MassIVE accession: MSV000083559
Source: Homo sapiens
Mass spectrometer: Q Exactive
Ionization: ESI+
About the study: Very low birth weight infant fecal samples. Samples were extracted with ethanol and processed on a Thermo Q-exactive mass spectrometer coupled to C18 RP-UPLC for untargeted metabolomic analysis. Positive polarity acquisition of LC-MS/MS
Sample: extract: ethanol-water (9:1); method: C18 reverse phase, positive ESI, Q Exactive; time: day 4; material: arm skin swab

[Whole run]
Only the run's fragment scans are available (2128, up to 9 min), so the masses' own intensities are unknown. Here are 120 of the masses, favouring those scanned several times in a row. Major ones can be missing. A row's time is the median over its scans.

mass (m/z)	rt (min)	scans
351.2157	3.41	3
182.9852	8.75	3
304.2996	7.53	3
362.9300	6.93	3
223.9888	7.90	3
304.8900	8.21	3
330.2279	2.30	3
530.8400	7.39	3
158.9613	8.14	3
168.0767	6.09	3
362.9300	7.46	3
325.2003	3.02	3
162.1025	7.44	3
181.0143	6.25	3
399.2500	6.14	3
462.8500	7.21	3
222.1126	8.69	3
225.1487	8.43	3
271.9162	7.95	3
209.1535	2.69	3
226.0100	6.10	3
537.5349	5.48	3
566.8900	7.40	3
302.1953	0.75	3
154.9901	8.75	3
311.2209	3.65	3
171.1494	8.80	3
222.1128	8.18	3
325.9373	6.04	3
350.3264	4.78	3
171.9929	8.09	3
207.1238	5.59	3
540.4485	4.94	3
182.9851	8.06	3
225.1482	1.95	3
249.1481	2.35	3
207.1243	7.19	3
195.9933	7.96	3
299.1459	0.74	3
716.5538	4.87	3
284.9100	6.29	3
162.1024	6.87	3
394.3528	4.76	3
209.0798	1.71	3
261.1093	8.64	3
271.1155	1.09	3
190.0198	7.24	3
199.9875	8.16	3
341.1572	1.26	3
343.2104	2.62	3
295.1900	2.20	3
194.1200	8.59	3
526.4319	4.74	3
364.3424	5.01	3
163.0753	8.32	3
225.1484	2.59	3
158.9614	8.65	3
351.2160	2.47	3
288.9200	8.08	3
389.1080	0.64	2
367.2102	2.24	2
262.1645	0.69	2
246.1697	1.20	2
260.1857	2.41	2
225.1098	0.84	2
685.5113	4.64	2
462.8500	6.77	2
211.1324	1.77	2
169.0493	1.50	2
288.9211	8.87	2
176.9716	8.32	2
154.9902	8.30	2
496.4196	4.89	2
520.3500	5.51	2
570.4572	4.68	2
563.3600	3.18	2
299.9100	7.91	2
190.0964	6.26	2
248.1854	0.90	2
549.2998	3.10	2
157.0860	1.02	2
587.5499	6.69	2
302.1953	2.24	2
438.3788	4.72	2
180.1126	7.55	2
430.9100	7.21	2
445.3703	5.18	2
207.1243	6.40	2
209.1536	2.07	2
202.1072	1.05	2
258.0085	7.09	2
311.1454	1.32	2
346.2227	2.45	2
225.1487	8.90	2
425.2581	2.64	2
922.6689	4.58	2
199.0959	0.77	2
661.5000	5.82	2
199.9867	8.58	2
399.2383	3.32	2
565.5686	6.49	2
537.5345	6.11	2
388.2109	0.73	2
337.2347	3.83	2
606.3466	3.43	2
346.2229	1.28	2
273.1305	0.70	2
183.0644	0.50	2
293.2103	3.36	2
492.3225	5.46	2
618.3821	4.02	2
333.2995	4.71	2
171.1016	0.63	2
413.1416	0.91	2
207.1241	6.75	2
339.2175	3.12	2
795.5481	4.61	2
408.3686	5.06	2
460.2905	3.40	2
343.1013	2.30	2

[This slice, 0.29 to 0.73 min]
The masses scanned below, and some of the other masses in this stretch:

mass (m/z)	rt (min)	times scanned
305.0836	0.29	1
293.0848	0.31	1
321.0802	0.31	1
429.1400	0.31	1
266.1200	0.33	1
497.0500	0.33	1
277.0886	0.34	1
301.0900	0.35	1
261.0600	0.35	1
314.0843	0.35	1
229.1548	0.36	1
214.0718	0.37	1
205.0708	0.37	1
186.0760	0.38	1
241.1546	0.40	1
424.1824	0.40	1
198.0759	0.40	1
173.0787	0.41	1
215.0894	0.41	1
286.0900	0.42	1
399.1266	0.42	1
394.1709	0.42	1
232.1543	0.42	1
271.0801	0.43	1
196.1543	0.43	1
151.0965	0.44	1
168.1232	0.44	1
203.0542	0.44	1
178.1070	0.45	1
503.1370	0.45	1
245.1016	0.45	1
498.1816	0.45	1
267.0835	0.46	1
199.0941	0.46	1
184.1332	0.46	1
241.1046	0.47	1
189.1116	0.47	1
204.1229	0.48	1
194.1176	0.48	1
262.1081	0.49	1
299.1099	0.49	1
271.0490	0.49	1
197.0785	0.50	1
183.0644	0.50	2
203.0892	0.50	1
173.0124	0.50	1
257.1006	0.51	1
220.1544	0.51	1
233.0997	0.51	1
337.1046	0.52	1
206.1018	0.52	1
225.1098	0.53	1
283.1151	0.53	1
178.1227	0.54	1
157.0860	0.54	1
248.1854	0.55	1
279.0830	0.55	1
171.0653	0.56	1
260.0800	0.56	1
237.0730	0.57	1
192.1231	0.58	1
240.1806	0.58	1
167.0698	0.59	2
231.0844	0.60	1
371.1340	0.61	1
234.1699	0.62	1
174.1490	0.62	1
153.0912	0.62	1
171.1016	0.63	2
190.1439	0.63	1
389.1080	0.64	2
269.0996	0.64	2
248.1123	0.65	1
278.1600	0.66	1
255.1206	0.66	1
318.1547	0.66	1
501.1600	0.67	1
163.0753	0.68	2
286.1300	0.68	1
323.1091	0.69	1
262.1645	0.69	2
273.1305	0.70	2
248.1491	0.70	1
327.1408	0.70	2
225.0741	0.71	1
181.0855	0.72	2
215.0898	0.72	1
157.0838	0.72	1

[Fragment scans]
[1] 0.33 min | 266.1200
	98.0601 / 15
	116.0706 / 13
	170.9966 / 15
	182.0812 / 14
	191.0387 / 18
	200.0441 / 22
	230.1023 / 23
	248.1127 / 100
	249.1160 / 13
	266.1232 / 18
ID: By mass alone: 116.0706 C5H10NO2+. No confident formula. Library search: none.

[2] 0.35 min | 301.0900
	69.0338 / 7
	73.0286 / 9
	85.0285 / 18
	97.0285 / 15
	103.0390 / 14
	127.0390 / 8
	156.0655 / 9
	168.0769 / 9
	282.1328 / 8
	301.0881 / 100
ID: Composition C11H18NaO8+; not identified further. This scan alone may not settle the call. Estimated probability 0.92.
Peaks: 301.0881: C11H18NaO8+ (precursor) | 127.0390: C6H7O3+ | 103.0390: C4H7O3+ | 97.0285: C5H5O2+ | 85.0285: C4H5O2+ | 73.0286: C3H5O2+ | 69.0338: C4H5O+

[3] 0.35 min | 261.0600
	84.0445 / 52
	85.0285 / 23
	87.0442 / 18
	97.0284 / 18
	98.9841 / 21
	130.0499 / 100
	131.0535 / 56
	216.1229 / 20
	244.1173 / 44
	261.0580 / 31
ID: Precursor loses C6H8O6 to 85.0285. By mass alone: 130.0499 C5H8NO3+, 87.0442 C4H7O2+, 85.0285 C4H5O2+, 84.0445 C4H6NO+. No confident formula. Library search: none.

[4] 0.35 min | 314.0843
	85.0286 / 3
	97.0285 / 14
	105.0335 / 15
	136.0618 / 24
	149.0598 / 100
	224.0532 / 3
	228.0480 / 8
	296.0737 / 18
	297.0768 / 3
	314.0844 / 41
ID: Best ion formula, uncertain: C11H17NNaO8+. This ion alone may not settle the call. Estimated probability 0.84.
Peaks: 314.0844: C11H17NNaO8+ (precursor) | 296.0737: C11H15NNaO7+ (loss of H2O) | 228.0480: C7H11NNaO6+ (loss of C4H6O2) | 149.0598: C9H9O2+ | 105.0335: C7H5O+ | 97.0285: C5H5O2+

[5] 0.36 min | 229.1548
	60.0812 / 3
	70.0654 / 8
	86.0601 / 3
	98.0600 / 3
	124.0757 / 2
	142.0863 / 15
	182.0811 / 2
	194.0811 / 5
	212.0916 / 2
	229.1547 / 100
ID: Likely Tmap, CC(C(=O)N1CCCC1C(=O)[O-])[N+](C)(C)C (C11H21N2O3, [M]+). Estimated probability 0.76.
Peaks: 229.1547: C11H21N2O3+ (precursor) | 142.0863: C7H12NO2+ (loss of C4H9NO) | 124.0757: C7H10NO+ | 98.0600: C5H8NO+ | 86.0601: C4H8NO+ | 70.0654: C4H8N+ pyrrolinium (proline/pyrrolidine immonium) | 60.0812: C3H10N+ protonated trimethylamine
Ranked candidates for C11H20N2O3 [M]+: Tmap, CC(C(=O)N1CCCC1C(=O)[O-])[N+](C)(C)C, p=76% | not listed, p=24%

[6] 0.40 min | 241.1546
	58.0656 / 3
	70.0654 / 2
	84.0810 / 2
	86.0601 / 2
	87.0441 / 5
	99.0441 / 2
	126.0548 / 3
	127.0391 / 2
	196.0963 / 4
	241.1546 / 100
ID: Ion C12H21N2O3+, likely [M+NH4]+ of C12H17NO3; structure open. Estimated probability 0.77.
Peaks: 241.1546: C12H21N2O3+ (precursor) | 196.0963: C10H14NO3+ (loss of C2H7N) | 127.0391: C6H7O3+ | 126.0548: C6H8NO2+ | 99.0441: C5H7O2+ | 87.0441: C4H7O2+ | 86.0601: C4H8NO+ | 84.0810: C5H10N+ | 70.0654: C4H8N+ | 58.0656: C3H8N+

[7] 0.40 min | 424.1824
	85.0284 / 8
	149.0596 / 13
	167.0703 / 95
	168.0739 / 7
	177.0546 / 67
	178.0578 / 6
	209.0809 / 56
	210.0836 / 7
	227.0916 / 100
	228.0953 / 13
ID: Ion C17H30NO11+, likely [M+NH4]+ of C17H26O11; structure open. Estimated probability 0.98.
Peaks: 227.0916: C11H15O5+ | 209.0809: C11H13O4+ | 177.0546: C10H9O3+ | 167.0703: C9H11O3+ | 149.0596: C9H9O2+ | 85.0284: C4H5O2+
Ranked candidates for C17H26O11 [M+NH4]+: COc1cc(C(O)C(O)CO)cc(OC)c1OC1OC(CO)C(O)C(O)C1O, p=15% | COc1cc(C(O)C(CO)OC2OC(CO)C(O)C(O)C2O)cc(OC)c1O, p=13% | COc1cc(C(OC2OC(CO)C(O)C(O)C2O)C(O)CO)cc(OC)c1O, p=12% | COc1cc(C(O)C(O)COC2OC(CO)C(O)C(O)C2O)cc(OC)c1O, p=3% | not listed, p=57%

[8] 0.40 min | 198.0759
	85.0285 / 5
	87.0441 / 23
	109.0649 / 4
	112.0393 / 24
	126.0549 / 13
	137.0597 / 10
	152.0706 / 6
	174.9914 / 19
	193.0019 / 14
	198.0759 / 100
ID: Reads as calcium adduct ion (CaC3H16N3O4+). Estimated probability 0.56.

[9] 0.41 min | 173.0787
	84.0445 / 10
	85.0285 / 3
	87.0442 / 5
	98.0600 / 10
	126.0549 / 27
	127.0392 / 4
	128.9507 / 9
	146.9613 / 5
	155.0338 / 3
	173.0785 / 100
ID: Best ion formula, uncertain: C6H14NaO4+. This scan alone may not settle the call.

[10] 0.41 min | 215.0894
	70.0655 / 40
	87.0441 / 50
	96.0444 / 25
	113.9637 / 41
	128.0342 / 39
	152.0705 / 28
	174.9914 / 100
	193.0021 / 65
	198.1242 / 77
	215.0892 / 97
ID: By mass alone: 87.0441 C4H7O2+, 70.0655 C4H8N+. No confident formula. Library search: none.

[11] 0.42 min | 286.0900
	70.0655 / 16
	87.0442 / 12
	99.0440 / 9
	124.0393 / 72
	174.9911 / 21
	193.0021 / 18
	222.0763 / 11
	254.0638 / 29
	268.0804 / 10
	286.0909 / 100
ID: Best ion formula, uncertain: C12H16NO7+. Estimated probability 0.79.
Peaks: 286.0909: C12H16NO7+ (precursor) | 268.0804: C12H14NO6+ (loss of H2O) | 222.0763: C11H12NO4+ (loss of CH2O2 + H2O) | 124.0393: C6H6NO2+ | 99.0440: C5H7O2+ | 87.0442: C4H7O2+ | 70.0655: C4H8N+

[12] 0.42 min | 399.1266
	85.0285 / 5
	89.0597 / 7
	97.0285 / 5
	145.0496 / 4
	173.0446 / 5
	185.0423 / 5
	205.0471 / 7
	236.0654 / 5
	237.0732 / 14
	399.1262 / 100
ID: Ion C16H24NaO10+, likely [M+Na]+ of C16H24O10; structure open. Estimated probability 0.79.
Peaks: 399.1262: C16H24NaO10+ (precursor) | 237.0732: C10H14NaO5+ | 236.0654: C10H13NaO5+• | 205.0471: C9H10NaO4+ | 185.0423: C6H10NaO5+ | 173.0446: C7H9O5+ | 145.0496: C6H9O4+ | 97.0285: C5H5O2+ | 89.0597: C4H9O2+ | 85.0285: C4H5O2+

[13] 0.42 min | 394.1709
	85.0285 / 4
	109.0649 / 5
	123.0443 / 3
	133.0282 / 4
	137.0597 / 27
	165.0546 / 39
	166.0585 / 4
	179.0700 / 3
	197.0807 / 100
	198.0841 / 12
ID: Comes out with scan 12, and together they fit one molecule, C16H24O10, as [M+Na]+ there and [M+NH4]+ here. So this ion is probably C16H28NO10+.
Peaks: 197.0807: C10H13O4+ | 165.0546: C9H9O3+ | 137.0597: C8H9O2+ | 133.0282: C8H5O2+ | 109.0649: C7H9O+ | 85.0285: C4H5O2+
Ranked candidates for C16H24O10 [M+NH4]+: Guaiacylglycerol 2-glucoside, COc1cc(C(O)C(CO)OC2OC(CO)C(O)C(O)C2O)ccc1O, p=6% | COc1cc(C(O)C(O)CO)ccc1OC1OC(CO)C(O)C(O)C1O, p=6% | not listed, p=88%

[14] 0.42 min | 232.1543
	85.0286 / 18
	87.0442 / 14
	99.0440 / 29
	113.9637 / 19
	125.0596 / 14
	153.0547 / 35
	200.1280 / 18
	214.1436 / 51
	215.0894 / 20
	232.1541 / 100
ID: Composition C11H22NO4+; not identified further. This scan alone may not settle the call. Estimated probability 0.94.
Peaks: 232.1541: C11H22NO4+ (precursor) | 214.1436: C11H20NO3+ (loss of H2O) | 200.1280: C10H18NO3+ (loss of CH4O) | 125.0596: C7H9O2+ | 99.0440: C5H7O2+ | 87.0442: C4H7O2+ | 85.0286: C4H5O2+

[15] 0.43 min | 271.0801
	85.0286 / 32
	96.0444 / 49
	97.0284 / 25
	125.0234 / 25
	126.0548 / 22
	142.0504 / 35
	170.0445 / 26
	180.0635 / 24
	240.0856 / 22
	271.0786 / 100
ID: Precursor loses C6H10O4 to 125.0234. By mass alone: 142.0504 C6H8NO3+, 85.0286 C4H5O2+. Formula candidates: C6H16N4O6P+ 0.14. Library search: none.

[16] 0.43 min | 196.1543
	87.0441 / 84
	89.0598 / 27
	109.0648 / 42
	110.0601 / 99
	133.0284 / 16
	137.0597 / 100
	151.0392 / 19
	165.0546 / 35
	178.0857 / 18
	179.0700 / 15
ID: Composition C8H22NO4+; not identified further. This scan alone may not settle the call. Much of the strong signal is not assigned to this ion.

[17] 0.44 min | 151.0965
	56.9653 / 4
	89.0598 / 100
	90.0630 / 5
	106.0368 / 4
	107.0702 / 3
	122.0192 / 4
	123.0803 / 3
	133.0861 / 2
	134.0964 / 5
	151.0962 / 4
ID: Ion C6H15O4+, likely [M+H]+ of C6H14O4; structure open. This scan alone may not settle the call. Estimated probability 0.84.
Peaks: 151.0962: C6H15O4+ (precursor) | 89.0598: C4H9O2+ (loss of C2H6O2)
Ranked candidates for C6H14O4 [M+H]+: Triethylene glycol, OCCOCCOCCO, p=44% | not listed, p=56%

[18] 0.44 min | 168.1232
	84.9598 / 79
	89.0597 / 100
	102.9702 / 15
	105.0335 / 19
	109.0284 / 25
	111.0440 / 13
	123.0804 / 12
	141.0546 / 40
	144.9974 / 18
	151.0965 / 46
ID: Elutes with scan 17, and the two masses fit one molecule, C6H14O4, as [M+H]+ there and [M+NH4]+ here. Tentatively Triethylene glycol, OCCOCCOCCO (C6H14O4, [M+NH4]+). Much of the strong signal is not assigned to this ion.

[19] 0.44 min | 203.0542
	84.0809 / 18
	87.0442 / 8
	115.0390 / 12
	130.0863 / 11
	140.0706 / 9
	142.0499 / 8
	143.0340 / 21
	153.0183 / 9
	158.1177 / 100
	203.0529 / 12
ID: Precursor loses C2H4O2 to 143.0340. By mass alone: 142.0499 C6H8NO3+, 115.0390 C5H7O3+, 87.0442 C4H7O2+. No confident formula. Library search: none.

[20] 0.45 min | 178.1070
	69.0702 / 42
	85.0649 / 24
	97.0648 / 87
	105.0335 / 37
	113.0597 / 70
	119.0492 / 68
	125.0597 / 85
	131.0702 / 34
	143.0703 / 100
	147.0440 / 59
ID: Ion C7H16NO4+, likely [M+NH4]+ of C7H12O4; structure open. Estimated probability 0.98.
Peaks: 143.0703: C7H11O3+ (loss of H2O + NH3) | 131.0702: C6H11O3+ (loss of CH5NO) | 125.0597: C7H9O2+ (loss of 2 H2O + NH3) | 113.0597: C6H9O2+ | 97.0648: C6H9O+ | 85.0649: C5H9O+ (loss of C2H7NO3) | 69.0702: C5H9+

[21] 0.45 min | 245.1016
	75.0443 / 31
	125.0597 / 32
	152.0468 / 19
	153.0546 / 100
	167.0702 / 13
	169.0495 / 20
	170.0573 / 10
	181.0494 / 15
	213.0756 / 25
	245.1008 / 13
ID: Ion C11H17O6+, likely [M+H]+ of C11H16O6; structure open. Estimated probability 0.96.
Peaks: 245.1008: C11H17O6+ (precursor) | 213.0756: C10H13O5+ (loss of CH4O) | 181.0494: C9H9O4+ | 170.0573: C8H10O4+• | 169.0495: C8H9O4+ (loss of C3H8O2) | 167.0702: C9H11O3+ (loss of C2H6O3) | 153.0546: C8H9O3+ (loss of C3H8O3) | 152.0468: C8H8O3+• | 125.0597: C7H9O2+ | 75.0443: C3H7O2+

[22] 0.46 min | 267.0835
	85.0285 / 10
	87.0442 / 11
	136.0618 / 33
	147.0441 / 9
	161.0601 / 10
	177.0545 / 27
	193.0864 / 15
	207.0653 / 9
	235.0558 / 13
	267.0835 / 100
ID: Comes out with scan 21, and together they fit one molecule, C11H16O6, as [M+H]+ there and [M+Na]+ here. That would make the ion C11H16NaO6+.
Peaks: 267.0835: C11H16NaO6+ (precursor) | 207.0653: C11H11O4+ | 193.0864: C11H13O3+ | 177.0545: C10H9O3+ | 161.0601: C10H9O2+ | 147.0441: C9H7O2+ | 87.0442: C4H7O2+ | 85.0285: C4H5O2+

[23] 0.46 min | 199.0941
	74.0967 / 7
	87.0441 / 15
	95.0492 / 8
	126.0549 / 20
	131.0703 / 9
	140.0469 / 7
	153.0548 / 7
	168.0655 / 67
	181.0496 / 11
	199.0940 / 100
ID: Best ion formula, uncertain: C8H16NaO4+. This scan alone may not settle the call.

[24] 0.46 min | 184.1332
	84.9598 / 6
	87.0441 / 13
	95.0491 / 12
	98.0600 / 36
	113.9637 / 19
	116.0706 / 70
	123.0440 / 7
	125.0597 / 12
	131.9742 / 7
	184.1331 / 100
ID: Ion C10H18NO2+, likely [M+H]+ of C10H17NO2; structure open. Estimated probability 0.86.
Peaks: 184.1331: C10H18NO2+ (precursor) | 125.0597: C7H9O2+ (loss of C3H9N) | 116.0706: C5H10NO2+ (loss of C5H8) | 98.0600: C5H8NO+ (loss of C5H10O) | 95.0491: C6H7O+ (loss of C4H11NO) | 87.0441: C4H7O2+ (loss of C6H11N)

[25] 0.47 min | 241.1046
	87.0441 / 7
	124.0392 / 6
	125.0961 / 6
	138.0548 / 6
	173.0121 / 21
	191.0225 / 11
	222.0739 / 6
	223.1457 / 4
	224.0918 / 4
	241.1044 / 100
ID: By mass alone: 87.0441 C4H7O2+. No confident formula. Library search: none.

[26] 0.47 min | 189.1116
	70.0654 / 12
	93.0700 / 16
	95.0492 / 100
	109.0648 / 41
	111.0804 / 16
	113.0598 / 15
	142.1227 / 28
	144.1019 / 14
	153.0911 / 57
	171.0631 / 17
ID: Precursor loses 2 H2O to 153.0911. By mass alone: 70.0654 C4H8N+. No confident formula. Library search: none.

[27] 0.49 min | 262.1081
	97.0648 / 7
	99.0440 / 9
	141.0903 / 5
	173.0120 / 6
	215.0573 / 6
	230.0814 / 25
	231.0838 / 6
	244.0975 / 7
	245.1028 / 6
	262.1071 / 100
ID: Ion C14H16NO4+, likely [M+H]+ of C14H15NO4; structure open. Estimated probability 0.79.
Peaks: 262.1071: C14H16NO4+ (precursor) | 244.0975: C14H14NO3+ (loss of H2O) | 230.0814: C13H12NO3+ (loss of CH4O) | 215.0573: C12H9NO3+• | 141.0903: C8H13O2+ | 99.0440: C5H7O2+ | 97.0648: C6H9O+

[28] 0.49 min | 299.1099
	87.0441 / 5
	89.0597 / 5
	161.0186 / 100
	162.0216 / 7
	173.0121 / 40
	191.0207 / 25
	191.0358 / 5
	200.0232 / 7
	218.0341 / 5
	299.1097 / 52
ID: Best ion formula, uncertain: C12H20NaO7+. This ion alone may not settle the call. Much of the strong signal is not assigned to this ion.

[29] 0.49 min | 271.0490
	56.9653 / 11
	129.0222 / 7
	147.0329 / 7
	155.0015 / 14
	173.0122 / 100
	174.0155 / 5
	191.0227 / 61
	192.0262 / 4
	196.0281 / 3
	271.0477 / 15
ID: Likely metal adduct ion. Estimated probability 0.67.

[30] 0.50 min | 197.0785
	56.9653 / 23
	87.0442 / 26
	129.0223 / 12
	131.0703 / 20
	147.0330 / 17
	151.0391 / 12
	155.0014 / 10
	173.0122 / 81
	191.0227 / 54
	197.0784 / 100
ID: Best ion formula, uncertain: C8H14NaO4+. This scan alone may not settle the call. Much of the strong signal is not assigned to this ion.

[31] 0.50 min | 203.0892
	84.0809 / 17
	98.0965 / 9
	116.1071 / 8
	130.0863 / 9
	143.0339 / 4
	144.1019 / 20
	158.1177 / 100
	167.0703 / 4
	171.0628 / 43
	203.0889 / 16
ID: Precursor loses CH4O to 171.0628. By mass alone: 98.0965 C6H12N+, 84.0809 C5H10N+. No confident formula. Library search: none.

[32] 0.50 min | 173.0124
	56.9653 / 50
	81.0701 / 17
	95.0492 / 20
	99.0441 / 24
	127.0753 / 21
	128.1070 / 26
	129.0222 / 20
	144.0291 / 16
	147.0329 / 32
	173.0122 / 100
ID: Precursor loses CO2 to 129.0222. No confident formula. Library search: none.

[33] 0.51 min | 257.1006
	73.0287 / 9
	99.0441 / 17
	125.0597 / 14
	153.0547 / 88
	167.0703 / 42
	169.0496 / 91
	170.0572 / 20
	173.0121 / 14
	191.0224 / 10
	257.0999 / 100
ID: Formula candidates: C12H17O6+ 0.64. Top candidate: [M+H]+ of C12H16O6. Under C12H17O6+: assigned product ions: 169.0496 C8H9O4+, 167.0703 C9H11O3+, 153.0547 C8H9O3+, 125.0597 C7H9O2+, 99.0441 C5H7O2+, 73.0287 C3H5O2+. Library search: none.

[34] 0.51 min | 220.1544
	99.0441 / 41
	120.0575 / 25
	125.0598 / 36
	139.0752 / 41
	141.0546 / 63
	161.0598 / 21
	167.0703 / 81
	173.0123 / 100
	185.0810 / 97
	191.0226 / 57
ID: Best ion formula, uncertain: C10H22NO4+. This scan alone may not settle the call. Much of the strong signal is not assigned to this ion.

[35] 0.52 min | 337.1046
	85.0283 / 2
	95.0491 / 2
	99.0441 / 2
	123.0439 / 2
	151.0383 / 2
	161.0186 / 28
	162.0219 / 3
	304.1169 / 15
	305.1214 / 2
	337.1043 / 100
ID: Best ion formula, uncertain: C18H18NaO5+. This scan alone may not settle the call.

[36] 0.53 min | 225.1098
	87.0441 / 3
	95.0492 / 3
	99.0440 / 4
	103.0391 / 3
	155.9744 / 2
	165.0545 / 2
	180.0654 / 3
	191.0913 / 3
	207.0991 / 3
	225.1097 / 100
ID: Ion C10H18NaO4+, likely [M+Na]+ of C10H18O4; structure open.

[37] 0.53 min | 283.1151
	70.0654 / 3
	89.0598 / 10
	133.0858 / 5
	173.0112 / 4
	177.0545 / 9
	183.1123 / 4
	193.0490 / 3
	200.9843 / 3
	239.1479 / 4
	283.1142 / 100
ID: By mass alone: 89.0598 C4H9O2+, 70.0654 C4H8N+. No confident formula. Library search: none.

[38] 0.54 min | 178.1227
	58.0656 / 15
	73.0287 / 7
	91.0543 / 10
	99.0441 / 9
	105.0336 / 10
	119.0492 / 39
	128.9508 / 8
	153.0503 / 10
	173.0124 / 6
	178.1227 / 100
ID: Ion C11H16NO+, likely [M+H]+ of C11H15NO; structure open. This scan alone may not settle the call. Estimated probability 0.90.
Peaks: 178.1227: C11H16NO+ (precursor) | 119.0492: C8H7O+ (loss of C3H9N) | 105.0336: C7H5O+ (loss of C4H11N) | 91.0543: C7H7+ (loss of C4H9NO) | 58.0656: C3H8N+

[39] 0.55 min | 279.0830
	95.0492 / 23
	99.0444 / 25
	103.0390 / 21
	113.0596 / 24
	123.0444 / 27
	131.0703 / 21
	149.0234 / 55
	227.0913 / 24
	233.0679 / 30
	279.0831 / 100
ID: Best ion formula, uncertain: C12H16NaO6+. This scan alone may not settle the call. Estimated probability 0.85.
Peaks: 279.0831: C12H16NaO6+ (precursor) | 227.0913: C11H15O5+ (loss of CHNaO) | 149.0234: C8H5O3+ | 131.0703: C6H11O3+ | 123.0444: C7H7O2+ | 113.0596: C6H9O2+ | 103.0390: C4H7O3+ | 99.0444: C5H7O2+ | 95.0492: C6H7O+
Ranked candidates for C12H16O6 [M+Na]+: phenylglucoside, OCC1OC(Oc2ccccc2)C(O)C(O)C1O, p=15% | not listed, p=85%

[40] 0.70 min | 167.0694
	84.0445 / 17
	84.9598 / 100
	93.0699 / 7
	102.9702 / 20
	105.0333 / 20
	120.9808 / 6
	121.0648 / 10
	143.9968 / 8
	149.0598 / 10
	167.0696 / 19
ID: Composition C9H11O3+; not identified further. Much of the strong signal is not assigned to this ion.

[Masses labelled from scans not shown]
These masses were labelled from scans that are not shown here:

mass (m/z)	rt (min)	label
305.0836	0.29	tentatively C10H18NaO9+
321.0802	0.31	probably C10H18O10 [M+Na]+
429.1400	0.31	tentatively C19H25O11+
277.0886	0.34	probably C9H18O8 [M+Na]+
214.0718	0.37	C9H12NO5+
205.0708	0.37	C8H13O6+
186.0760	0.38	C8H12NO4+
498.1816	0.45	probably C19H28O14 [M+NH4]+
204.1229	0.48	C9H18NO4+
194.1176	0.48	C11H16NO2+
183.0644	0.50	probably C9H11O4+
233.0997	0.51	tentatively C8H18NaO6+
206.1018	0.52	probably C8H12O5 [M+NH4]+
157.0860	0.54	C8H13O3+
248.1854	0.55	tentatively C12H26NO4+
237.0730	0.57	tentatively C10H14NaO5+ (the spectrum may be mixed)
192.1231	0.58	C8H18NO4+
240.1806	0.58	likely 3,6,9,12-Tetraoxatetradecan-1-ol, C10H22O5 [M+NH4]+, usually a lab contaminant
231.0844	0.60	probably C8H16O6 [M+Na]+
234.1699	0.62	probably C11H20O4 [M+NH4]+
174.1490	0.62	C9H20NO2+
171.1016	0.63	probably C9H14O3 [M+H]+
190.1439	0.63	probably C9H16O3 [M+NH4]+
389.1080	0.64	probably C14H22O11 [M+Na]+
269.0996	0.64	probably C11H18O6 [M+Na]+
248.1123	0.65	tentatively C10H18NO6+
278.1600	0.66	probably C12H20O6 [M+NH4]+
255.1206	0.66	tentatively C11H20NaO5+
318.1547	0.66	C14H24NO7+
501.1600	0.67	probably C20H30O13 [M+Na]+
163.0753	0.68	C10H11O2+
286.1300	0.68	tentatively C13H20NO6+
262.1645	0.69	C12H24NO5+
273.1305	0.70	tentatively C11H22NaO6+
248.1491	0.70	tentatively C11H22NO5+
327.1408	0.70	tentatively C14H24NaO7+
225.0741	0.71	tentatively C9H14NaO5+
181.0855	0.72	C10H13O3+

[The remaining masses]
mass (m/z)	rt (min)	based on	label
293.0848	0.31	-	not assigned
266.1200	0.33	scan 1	not assigned
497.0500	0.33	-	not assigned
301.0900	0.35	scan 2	probably C11H18NaO8+
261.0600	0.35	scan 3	not assigned
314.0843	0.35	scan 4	tentatively C11H17NNaO8+
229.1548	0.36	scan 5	likely Tmap, C11H21N2O3 [M]+
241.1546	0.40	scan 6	probably C12H17NO3 [M+NH4]+
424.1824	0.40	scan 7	probably C17H26O11 [M+NH4]+
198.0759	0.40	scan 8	probably a calcium adduct ion
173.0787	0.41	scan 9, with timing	probably [M+Na]+ of the molecule that gives 168.1232 (tentatively Triethylene glycol), usually a lab contaminant
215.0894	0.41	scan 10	not assigned
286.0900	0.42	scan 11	tentatively C12H16NO7+
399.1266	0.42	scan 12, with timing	probably [M+Na]+ of the molecule that gives 394.1709 (C16H24O10)
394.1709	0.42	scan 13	probably C16H24O10 [M+NH4]+
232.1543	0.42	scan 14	probably C11H22NO4+
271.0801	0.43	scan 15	not assigned
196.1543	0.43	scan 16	probably C8H22NO4+ (the spectrum may be mixed)
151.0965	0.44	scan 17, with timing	probably [M+H]+ of the molecule that gives 168.1232 (tentatively Triethylene glycol), usually a lab contaminant
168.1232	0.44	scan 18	tentatively Triethylene glycol, C6H14O4 [M+NH4]+ (the spectrum may be mixed), usually a lab contaminant
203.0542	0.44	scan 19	not assigned
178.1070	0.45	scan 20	probably C7H12O4 [M+NH4]+
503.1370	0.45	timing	probably [M+Na]+ of the molecule that gives 498.1816 (C19H28O14)
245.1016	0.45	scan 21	probably C11H16O6 [M+H]+
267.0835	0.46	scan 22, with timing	probably [M+Na]+ of the molecule that gives 245.1016 (C11H16O6)
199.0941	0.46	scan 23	tentatively C8H16NaO4+
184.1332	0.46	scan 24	probably C10H17NO2 [M+H]+
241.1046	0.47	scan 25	not assigned
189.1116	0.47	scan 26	not assigned
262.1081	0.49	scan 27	probably C14H15NO4 [M+H]+
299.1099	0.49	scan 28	tentatively C12H20NaO7+ (the spectrum may be mixed)
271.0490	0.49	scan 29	probably a metal adduct ion
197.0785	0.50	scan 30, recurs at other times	tentatively C8H14NaO4+ (the spectrum may be mixed) (perhaps background, or a peak's tail)
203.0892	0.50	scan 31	not assigned
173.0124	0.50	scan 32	not assigned
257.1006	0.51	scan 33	not assigned
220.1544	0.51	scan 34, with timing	probably [M+NH4]+ of the molecule that gives 225.1098 (C10H18O4)
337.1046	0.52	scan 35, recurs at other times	tentatively C18H18NaO5+ (perhaps background, or a peak's tail)
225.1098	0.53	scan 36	probably C10H18O4 [M+Na]+
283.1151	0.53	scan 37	not assigned
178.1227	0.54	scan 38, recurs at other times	probably C11H15NO [M+H]+ (perhaps background, or a peak's tail)
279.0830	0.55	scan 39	tentatively C12H16NaO6+
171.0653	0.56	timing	probably [M+H-H2O]+ of the molecule that gives 206.1018 (C8H12O5)
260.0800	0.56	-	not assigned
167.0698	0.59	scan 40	probably C9H11O3+ (the spectrum may be mixed)
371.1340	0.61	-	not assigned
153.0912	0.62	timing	probably [M+H-H2O]+ of the molecule that gives 171.1016 (C9H14O3)
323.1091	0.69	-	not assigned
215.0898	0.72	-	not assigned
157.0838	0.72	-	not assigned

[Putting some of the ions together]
- At 0.42 min, 2 masses probably come from one molecule, C16H24O10: 394.1709 [M+NH4]+ and 399.1266 [M+Na]+.
- At 0.44 min, 3 masses probably come from one molecule, tentatively Triethylene glycol (C6H14O4), usually a lab contaminant: 168.1232 [M+NH4]+, 151.0965 [M+H]+ and 173.0787 [M+Na]+.
- At 0.45 min, 2 masses probably come from one molecule, C11H16O6: 245.1016 [M+H]+ and 267.0835 [M+Na]+.
- At 0.45 min, 2 masses probably come from one molecule, C19H28O14: 498.1816 [M+NH4]+ and 503.1370 [M+Na]+.
- At 0.52 min, 2 masses probably come from one molecule, C8H12O5: 206.1018 [M+NH4]+ and 171.0653 [M+H-H2O]+.
- At 0.53 min, 2 masses probably come from one molecule, C10H18O4: 225.1098 [M+Na]+ and 220.1544 [M+NH4]+.
- At 0.63 min, 2 masses probably come from one molecule, C9H14O3: 171.1016 [M+H]+ and 153.0912 [M+H-H2O]+.